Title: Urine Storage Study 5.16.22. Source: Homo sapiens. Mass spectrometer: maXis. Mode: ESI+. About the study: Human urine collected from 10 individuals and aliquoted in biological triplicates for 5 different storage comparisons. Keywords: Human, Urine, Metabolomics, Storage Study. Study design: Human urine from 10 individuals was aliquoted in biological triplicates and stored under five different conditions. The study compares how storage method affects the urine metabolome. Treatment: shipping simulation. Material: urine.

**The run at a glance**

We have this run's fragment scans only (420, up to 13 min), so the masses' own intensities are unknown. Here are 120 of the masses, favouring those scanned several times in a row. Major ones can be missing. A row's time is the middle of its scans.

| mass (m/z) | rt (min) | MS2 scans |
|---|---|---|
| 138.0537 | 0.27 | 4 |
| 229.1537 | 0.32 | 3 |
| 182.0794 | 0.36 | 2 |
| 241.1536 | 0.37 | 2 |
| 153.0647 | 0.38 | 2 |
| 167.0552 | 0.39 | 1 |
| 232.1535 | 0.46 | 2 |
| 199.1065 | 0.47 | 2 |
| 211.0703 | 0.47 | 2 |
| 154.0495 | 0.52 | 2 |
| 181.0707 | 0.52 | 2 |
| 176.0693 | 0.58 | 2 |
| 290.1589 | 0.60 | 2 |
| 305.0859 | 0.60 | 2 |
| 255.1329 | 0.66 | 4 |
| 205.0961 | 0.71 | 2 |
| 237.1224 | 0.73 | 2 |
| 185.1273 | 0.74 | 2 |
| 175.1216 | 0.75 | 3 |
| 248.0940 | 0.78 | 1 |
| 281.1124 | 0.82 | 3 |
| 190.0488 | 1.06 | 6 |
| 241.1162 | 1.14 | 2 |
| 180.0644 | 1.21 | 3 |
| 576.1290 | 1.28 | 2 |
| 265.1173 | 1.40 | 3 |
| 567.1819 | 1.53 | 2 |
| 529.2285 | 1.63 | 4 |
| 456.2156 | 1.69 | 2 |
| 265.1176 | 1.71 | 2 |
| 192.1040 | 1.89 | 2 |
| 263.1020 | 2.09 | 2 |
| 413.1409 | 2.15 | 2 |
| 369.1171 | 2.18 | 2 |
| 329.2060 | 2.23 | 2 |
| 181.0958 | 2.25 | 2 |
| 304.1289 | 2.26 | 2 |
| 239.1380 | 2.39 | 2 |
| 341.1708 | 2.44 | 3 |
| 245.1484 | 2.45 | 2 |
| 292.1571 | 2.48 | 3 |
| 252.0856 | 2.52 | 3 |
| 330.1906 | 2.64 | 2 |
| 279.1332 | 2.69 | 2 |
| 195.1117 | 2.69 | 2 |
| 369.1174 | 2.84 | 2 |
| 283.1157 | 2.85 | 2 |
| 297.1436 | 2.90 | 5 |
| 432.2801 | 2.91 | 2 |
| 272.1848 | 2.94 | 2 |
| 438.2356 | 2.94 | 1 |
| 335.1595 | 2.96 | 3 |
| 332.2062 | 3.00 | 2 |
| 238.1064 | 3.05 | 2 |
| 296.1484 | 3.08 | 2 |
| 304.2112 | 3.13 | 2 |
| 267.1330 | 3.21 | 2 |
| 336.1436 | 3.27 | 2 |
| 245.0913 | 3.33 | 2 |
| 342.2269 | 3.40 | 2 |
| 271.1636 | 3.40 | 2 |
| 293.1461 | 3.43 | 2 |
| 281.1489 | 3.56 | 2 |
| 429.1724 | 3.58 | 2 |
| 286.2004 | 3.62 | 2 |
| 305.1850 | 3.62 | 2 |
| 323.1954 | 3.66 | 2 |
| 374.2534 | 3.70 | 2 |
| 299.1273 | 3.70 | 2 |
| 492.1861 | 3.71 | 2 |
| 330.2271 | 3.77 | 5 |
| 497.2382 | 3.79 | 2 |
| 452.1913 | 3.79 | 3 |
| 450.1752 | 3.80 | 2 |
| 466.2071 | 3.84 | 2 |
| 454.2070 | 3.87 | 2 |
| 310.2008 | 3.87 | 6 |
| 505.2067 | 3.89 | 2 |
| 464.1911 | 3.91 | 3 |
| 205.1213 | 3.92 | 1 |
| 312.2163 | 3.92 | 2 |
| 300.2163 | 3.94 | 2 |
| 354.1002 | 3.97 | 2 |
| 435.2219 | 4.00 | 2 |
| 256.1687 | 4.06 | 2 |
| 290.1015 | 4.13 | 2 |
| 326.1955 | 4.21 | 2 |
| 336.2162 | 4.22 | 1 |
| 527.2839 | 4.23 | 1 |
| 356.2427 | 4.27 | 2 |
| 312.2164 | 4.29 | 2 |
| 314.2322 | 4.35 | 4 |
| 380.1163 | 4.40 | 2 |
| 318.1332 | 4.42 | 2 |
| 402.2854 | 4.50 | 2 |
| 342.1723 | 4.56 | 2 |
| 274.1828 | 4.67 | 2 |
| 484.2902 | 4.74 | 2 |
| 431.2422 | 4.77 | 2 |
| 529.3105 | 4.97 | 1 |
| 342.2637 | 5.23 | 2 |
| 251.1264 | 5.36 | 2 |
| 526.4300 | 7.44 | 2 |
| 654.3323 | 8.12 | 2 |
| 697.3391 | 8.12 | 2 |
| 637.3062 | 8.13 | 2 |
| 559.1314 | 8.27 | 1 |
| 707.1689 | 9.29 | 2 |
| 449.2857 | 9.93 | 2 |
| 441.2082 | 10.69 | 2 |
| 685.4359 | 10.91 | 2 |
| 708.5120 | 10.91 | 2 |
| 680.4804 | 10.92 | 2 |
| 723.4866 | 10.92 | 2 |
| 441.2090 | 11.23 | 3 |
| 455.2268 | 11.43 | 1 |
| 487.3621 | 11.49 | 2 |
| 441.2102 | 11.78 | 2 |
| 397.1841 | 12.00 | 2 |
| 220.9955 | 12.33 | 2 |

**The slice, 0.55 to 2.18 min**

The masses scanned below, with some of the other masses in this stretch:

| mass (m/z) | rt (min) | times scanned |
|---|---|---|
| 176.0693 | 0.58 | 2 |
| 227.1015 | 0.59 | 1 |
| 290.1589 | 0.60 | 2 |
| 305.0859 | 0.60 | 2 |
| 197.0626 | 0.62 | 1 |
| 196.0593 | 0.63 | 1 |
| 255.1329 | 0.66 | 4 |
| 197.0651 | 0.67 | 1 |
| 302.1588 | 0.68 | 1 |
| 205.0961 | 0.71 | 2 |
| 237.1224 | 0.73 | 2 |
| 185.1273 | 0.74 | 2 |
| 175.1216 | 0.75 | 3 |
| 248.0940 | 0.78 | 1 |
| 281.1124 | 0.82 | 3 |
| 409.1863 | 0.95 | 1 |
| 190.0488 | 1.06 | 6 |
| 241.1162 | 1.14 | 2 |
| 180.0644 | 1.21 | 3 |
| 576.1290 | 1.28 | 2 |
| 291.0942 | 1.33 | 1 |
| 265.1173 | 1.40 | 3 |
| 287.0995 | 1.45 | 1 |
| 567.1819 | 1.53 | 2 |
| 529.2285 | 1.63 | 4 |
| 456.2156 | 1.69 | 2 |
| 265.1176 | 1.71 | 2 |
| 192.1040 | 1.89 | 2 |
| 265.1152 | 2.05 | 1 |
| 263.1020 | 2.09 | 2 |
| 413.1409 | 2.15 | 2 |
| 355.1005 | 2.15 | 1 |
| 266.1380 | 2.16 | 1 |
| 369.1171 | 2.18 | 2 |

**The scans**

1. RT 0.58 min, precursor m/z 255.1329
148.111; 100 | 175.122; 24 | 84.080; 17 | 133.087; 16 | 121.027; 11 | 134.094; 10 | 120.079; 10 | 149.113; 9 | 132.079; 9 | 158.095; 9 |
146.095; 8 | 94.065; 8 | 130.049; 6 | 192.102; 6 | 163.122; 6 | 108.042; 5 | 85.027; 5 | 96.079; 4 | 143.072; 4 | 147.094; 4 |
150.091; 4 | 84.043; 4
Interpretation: Ion C12H19N2O4+, likely [M+H]+ of C12H18N2O4; structure open. (p = 0.89)

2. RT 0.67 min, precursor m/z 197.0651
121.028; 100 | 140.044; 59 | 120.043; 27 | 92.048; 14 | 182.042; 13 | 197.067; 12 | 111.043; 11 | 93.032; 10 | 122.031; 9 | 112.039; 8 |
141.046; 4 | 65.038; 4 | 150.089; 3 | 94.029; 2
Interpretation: Assigned product ions: 140.044 C5H6N3O2+, 112.039 C5H6NO2+, 92.048 C6H6N+. Ion formula C7H9N4O3+; adduct and structure open.

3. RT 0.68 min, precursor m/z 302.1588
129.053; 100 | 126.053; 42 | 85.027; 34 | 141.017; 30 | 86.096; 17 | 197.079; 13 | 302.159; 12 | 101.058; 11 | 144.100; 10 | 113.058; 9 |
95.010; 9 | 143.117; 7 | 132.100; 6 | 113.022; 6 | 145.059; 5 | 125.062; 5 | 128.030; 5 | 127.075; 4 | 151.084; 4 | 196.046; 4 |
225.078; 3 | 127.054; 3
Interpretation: Fragments: 197.079 C10H13O4+, 141.017 C6H5O4+, 129.053 C6H9O3+, 126.053 C6H8NO2+, 86.096 C5H12N+, 85.027 C4H5O2+. Tentatively the lipid CAR 7:2;O2 (C14H23NO6, [M+H]+). (p = 0.53)

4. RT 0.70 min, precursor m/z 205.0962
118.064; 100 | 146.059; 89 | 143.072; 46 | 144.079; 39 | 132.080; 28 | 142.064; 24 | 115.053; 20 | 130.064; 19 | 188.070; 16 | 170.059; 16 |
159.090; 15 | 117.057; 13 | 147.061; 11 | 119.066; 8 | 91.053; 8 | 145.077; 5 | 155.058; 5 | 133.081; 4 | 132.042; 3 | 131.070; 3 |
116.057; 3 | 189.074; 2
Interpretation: Fragment formulas: 146.059 C9H8NO+, 144.079 C10H10N+, 142.064 C10H8N+, 132.080 C9H10N+, 118.064 C8H8N+, 115.053 C9H7+. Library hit: Tryptophan; C11H12N2O2; [M+H]+; NC(Cc1c[nH]c2ccccc12)C(=O)O.

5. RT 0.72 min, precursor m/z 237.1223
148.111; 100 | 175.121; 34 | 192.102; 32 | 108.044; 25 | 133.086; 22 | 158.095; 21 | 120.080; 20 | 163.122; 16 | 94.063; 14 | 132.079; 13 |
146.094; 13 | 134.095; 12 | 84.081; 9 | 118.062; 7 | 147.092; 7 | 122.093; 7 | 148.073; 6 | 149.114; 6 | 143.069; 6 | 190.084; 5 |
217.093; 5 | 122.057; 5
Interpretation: Appears at about the same time as scan 1, and together they fit one molecule, C12H18N2O4, as [M+H]+ there and [M+H-H2O]+ here. The ion is then C12H17N2O3+.

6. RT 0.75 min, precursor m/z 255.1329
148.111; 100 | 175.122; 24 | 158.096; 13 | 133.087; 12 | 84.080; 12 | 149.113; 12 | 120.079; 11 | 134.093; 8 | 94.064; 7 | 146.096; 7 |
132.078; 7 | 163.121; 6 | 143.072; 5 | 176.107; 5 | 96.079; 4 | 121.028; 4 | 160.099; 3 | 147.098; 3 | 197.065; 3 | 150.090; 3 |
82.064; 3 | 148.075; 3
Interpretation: Ion C12H19N2O4+, likely [M+H]+ of C12H18N2O4; structure open. (p = 0.90)

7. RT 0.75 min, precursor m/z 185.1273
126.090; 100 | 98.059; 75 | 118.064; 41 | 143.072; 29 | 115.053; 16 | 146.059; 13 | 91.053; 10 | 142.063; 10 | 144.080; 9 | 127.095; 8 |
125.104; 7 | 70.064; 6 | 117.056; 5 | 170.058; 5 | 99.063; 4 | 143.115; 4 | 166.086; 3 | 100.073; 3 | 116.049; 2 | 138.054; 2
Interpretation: Fragments: 126.090 C7H12NO+, 98.059 C5H8NO+. Likely N-[3-(2-oxopyrrolidin-1-yl)propyl]acetamide, CC(=O)NCCCN1CCCC1=O (C9H16N2O2, [M+H]+). (p = 0.77).
Chance of each structure for C9H16N2O2 [M+H]+: 0.77 N-[3-(2-oxopyrrolidin-1-yl)propyl]acetamide, CC(=O)NCCCN1CCCC1=O; 0.23 something else

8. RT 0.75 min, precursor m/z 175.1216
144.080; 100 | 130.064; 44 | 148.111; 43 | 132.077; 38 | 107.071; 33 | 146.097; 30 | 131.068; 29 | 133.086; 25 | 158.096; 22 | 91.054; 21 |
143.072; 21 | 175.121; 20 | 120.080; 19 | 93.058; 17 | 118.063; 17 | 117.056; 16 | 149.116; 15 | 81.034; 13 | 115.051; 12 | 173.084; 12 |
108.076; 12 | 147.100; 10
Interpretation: Tentative composition C11H15N2+. Possibly formed in the source. (p = 0.90)

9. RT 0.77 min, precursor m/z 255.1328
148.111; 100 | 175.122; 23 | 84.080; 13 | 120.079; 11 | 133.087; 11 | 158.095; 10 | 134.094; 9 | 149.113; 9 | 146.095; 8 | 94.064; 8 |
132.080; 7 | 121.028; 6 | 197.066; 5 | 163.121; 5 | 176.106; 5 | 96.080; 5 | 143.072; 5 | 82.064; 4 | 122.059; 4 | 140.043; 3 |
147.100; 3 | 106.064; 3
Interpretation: Assigned ions: 175.122 C11H15N2+, 148.111 C10H14N+, 120.079 C8H10N+, 84.080 C5H10N+. Ion C12H19N2O4+, likely [M+H]+ of C12H18N2O4; structure open. (p = 0.90)

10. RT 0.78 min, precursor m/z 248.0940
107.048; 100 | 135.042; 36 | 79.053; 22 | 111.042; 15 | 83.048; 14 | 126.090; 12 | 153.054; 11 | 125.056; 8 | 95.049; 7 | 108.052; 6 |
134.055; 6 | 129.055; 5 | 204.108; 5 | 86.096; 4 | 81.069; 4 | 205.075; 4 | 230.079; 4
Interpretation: Fragment formulas: 153.054 C8H9O3+, 135.042 C8H7O2+, 111.042 C6H7O2+, 107.048 C7H7O+, 83.048 C5H7O+, 79.053 C6H7+. Tentative composition C10H18NO4S+. (p = 0.77)

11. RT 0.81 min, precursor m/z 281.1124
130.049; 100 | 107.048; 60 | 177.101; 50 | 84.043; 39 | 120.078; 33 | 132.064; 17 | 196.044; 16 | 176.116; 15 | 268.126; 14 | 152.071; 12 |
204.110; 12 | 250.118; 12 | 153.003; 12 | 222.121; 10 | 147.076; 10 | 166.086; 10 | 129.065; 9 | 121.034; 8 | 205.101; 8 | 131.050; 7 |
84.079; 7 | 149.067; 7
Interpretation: Ion C13H17N2O5+, likely [M+H]+ of C13H16N2O5; structure open. (p = 0.98). Likely class: Carboxylic acids and derivatives.
Chance of each structure for C13H16N2O5 [M+H]+: 0.14 3-hydroxyphenylacetoylglutamine, NC(=O)CCC(NC(=O)Cc1cccc(O)c1)C(=O)O; 0.06 NC(=O)CCC(NC(=O)Cc1ccc(O)cc1)C(=O)O (in silico); 0.80 something else

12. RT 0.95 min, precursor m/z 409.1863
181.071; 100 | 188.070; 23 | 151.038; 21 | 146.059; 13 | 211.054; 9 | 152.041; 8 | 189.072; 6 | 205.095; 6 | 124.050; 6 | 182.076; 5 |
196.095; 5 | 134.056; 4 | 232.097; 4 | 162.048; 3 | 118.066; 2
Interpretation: Tentatively Tryptophan, NC(Cc1c[nH]c2ccccc12)C(=O)O (C11H12N2O2, [2M+H]+). Another ion of the same compound would help confirm this. (p = 0.59)

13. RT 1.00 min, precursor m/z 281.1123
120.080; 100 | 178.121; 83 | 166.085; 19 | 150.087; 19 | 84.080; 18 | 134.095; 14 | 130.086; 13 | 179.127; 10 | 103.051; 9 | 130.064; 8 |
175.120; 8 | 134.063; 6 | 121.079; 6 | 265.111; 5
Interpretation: Peaks explained: 178.121 C11H16NO+, 166.085 C9H12NO2+, 134.095 C9H12N+, 130.086 C6H12NO2+, 120.080 C8H10N+, 84.080 C5H10N+. Ion C13H17N2O5+, likely [M+H]+ of C13H16N2O5; structure open. (p = 0.97). Likely class: Carboxylic acids and derivatives.
Chance of each structure for C13H16N2O5 [M+H]+: 0.09 H-phe-asp-oh, NC(Cc1ccccc1)C(=O)NC(CC(=O)O)C(=O)O; 0.04 Asp-Phe, NC(CC(=O)O)C(=O)NC(Cc1ccccc1)C(=O)O; 0.03 beta-aspartyl-phenylalanine, NC(CC(=O)NC(Cc1ccccc1)C(=O)O)C(=O)O; 0.84 something else

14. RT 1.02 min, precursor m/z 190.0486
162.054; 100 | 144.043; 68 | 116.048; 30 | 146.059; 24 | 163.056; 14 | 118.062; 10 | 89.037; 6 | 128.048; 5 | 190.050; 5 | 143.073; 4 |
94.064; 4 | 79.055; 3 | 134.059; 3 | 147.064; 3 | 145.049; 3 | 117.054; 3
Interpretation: C10H7NO3, [M+H]+: Kynurenic acid or an isomer (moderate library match). O=C(O)c1cc(=O)c2ccccc2[nH]1 The spectrum does not separate it from 1-oxo-1,2-dihydroisoquinoline-3-carboxylic acid (O=C(O)c1cc2ccccc2c(=O)[nH]1).

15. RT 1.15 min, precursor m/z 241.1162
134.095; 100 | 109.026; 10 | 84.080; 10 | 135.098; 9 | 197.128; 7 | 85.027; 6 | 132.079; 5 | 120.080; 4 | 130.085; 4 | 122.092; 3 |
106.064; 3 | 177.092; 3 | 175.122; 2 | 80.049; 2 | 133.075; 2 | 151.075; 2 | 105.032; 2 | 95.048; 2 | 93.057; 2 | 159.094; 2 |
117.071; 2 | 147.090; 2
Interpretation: Tentative composition C11H17N2O4+. This scan alone may not settle the call. (p = 0.68)

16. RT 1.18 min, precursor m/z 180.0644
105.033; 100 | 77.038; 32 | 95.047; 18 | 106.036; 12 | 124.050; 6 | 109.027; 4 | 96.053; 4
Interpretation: Ion formula C9H10NO3+; adduct and structure open. (p = 1.00) Likely class: Benzene and substituted derivatives.

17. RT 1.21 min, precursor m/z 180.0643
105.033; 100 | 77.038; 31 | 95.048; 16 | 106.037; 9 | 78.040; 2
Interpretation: Assigned product ions: 105.033 C7H5O+, 77.038 C6H5+. Ion formula C9H10NO3+; adduct and structure open. (p = 1.00) Likely class: Benzene and substituted derivatives.

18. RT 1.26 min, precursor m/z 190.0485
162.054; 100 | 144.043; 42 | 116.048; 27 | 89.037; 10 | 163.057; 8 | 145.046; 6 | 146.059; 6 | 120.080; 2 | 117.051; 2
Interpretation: Peaks explained: 162.054 C9H8NO2+, 144.043 C9H6NO+, 116.048 C8H6N+. Kynurenic acid, C10H7NO3, [M+H]+, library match (level 2). SMILES O=C(O)c1cc(=O)c2ccccc2[nH]1 Ambiguous: 1-oxo-1,2-dihydroisoquinoline-3-carboxylic acid (O=C(O)c1cc2ccccc2c(=O)[nH]1) fits too.

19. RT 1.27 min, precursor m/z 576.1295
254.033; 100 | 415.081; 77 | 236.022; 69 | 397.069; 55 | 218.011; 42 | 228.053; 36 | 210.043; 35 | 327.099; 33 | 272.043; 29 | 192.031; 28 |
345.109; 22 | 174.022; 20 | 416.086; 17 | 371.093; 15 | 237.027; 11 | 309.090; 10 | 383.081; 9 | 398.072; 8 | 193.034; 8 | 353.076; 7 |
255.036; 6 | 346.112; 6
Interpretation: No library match. Tentative formulas, best first: C30H26NO9S+, score 0.11.

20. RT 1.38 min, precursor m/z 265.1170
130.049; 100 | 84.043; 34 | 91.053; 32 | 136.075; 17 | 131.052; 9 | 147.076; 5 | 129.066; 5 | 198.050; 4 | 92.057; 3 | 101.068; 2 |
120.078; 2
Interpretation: Fragment formulas: 136.075 C8H10NO+, 130.049 C5H8NO3+, 91.053 C7H7+, 84.043 C4H6NO+. Level 2: Phenylacetylglutamine | C13H16N2O4 | [M+H]+ | c1cccc(CC(=O)NC(CCC(N)=O)C(=O)O)c1

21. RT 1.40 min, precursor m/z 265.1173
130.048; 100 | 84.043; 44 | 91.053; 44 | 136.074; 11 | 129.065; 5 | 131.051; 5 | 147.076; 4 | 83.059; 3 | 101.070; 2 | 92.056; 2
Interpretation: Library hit: Phenylacetylglutamine; C13H16N2O4; [M+H]+; NC(=O)CCC(NC(=O)Cc1ccccc1)C(=O)O. Compound class: Carboxylic acids and derivatives.

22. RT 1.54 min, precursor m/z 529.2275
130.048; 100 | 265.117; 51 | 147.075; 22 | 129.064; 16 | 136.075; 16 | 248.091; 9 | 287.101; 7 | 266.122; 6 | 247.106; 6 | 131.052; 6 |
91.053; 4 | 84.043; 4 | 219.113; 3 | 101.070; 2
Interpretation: Fragment formulas: 265.117 C13H17N2O4+, 130.048 C5H8NO3+. Ion formula C26H33N4O8+; adduct and structure open. (p = 1.00) Likely class: Carboxylic acids and derivatives.

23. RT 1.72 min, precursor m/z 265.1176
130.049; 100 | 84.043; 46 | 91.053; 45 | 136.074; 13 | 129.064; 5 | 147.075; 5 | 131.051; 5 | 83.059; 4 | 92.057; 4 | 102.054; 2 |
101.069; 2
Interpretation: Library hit: Phenylacetylglutamine; C13H16N2O4; [M+H]+; NC(=O)CCC(NC(=O)Cc1ccccc1)C(=O)O. Compound class: Organic acids and derivatives / Carboxylic acids and derivatives.

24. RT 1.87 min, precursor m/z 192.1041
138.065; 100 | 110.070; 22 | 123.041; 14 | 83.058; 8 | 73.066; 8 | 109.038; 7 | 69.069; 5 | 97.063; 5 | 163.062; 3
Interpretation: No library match. Formula: undetermined. By mass alone: 69.069 C5H9+.

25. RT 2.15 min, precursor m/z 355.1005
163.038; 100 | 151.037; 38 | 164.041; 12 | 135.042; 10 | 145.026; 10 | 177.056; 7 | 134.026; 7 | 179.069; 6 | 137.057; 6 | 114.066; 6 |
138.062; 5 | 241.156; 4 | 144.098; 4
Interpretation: Peaks explained: 163.038 C9H7O3+, 151.037 C8H7O3+, 135.042 C8H7O2+. Ion C16H19O9+, likely [M+H]+ of C16H18O9; structure open. (p = 0.75).
Chance of each structure for C16H18O9 [M+H]+: 0.09 Chlorogenic Acid, O=C(C=Cc1ccc(O)c(O)c1)OC1CC(O)(C(=O)O)CC(O)C1O; 0.05 Cryptochlorogenic acid, O=C(C=Cc1ccc(O)c(O)c1)OC1C(O)CC(O)(C(=O)O)CC1O; 0.04 O=C(C=Cc1ccc(O)c(O)c1)OC(=O)C1(O)CC(O)C(O)C(O)C1; 0.82 something else

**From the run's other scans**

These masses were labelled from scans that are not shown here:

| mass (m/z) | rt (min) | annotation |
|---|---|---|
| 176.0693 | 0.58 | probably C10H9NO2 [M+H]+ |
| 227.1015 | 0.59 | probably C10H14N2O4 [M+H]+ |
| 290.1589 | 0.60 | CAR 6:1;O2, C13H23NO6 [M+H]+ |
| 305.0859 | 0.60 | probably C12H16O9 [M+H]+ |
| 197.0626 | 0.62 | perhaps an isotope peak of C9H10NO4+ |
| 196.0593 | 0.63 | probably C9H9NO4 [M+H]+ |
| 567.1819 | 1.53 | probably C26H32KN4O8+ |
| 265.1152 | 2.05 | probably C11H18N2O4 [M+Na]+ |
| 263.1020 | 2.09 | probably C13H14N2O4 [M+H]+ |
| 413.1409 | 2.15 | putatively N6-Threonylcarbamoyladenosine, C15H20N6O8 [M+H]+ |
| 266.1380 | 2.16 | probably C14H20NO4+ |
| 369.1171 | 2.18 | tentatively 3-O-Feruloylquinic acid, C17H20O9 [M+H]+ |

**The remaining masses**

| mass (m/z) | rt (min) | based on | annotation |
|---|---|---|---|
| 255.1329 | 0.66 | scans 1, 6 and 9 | probably C12H18N2O4 [M+H]+ |
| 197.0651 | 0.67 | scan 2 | probably C7H9N4O3+ |
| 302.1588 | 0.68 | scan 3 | tentatively CAR 7:2;O2, C14H23NO6 [M+H]+ |
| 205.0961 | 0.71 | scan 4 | putatively Tryptophan, C11H12N2O2 [M+H]+ |
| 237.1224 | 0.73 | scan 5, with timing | probably [M+H-H2O]+ of the molecule that gives 255.1329 (C12H18N2O4) |
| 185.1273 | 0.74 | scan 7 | likely N-[3-(2-oxopyrrolidin-1-yl)propyl]acetamide, C9H16N2O2 [M+H]+ |
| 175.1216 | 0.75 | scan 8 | tentatively C11H15N2+ |
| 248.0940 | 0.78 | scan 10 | tentatively C10H18NO4S+ |
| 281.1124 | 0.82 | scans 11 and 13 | probably C13H16N2O5 [M+H]+ |
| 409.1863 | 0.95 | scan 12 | tentatively Tryptophan, C11H12N2O2 [2M+H]+ |
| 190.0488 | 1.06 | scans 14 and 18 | putatively Kynurenic acid or an isomer, C10H7NO3 [M+H]+ |
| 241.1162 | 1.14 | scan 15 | tentatively C11H17N2O4+ |
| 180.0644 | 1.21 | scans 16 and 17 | C9H10NO3+ |
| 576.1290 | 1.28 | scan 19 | unknown |
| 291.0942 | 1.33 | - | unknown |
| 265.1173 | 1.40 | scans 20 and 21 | putatively Phenylacetylglutamine, C13H16N2O4 [M+H]+ |
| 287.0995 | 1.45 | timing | probably [M+Na]+ of the molecule that gives 265.1173 (putatively Phenylacetylglutamine) |
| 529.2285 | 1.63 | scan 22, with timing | probably [2M+H]+ of the molecule that gives 265.1176 (putatively Phenylacetylglutamine) |
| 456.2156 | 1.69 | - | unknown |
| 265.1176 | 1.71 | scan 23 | putatively Phenylacetylglutamine, C13H16N2O4 [M+H]+ |
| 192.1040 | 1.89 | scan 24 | unknown |
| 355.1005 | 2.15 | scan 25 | probably C16H18O9 [M+H]+ |

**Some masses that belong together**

- At 0.66 min, 2 masses probably come from one molecule, C12H18N2O4: 255.1329 [M+H]+ and 237.1224 [M+H-H2O]+.
- At 1.40 min, 2 masses probably come from one molecule, putatively Phenylacetylglutamine (C13H16N2O4): 265.1173 [M+H]+ and 287.0995 [M+Na]+.
- At 1.71 min, 2 masses probably come from one molecule, putatively Phenylacetylglutamine (C13H16N2O4): 265.1176 [M+H]+ and 529.2285 [2M+H]+.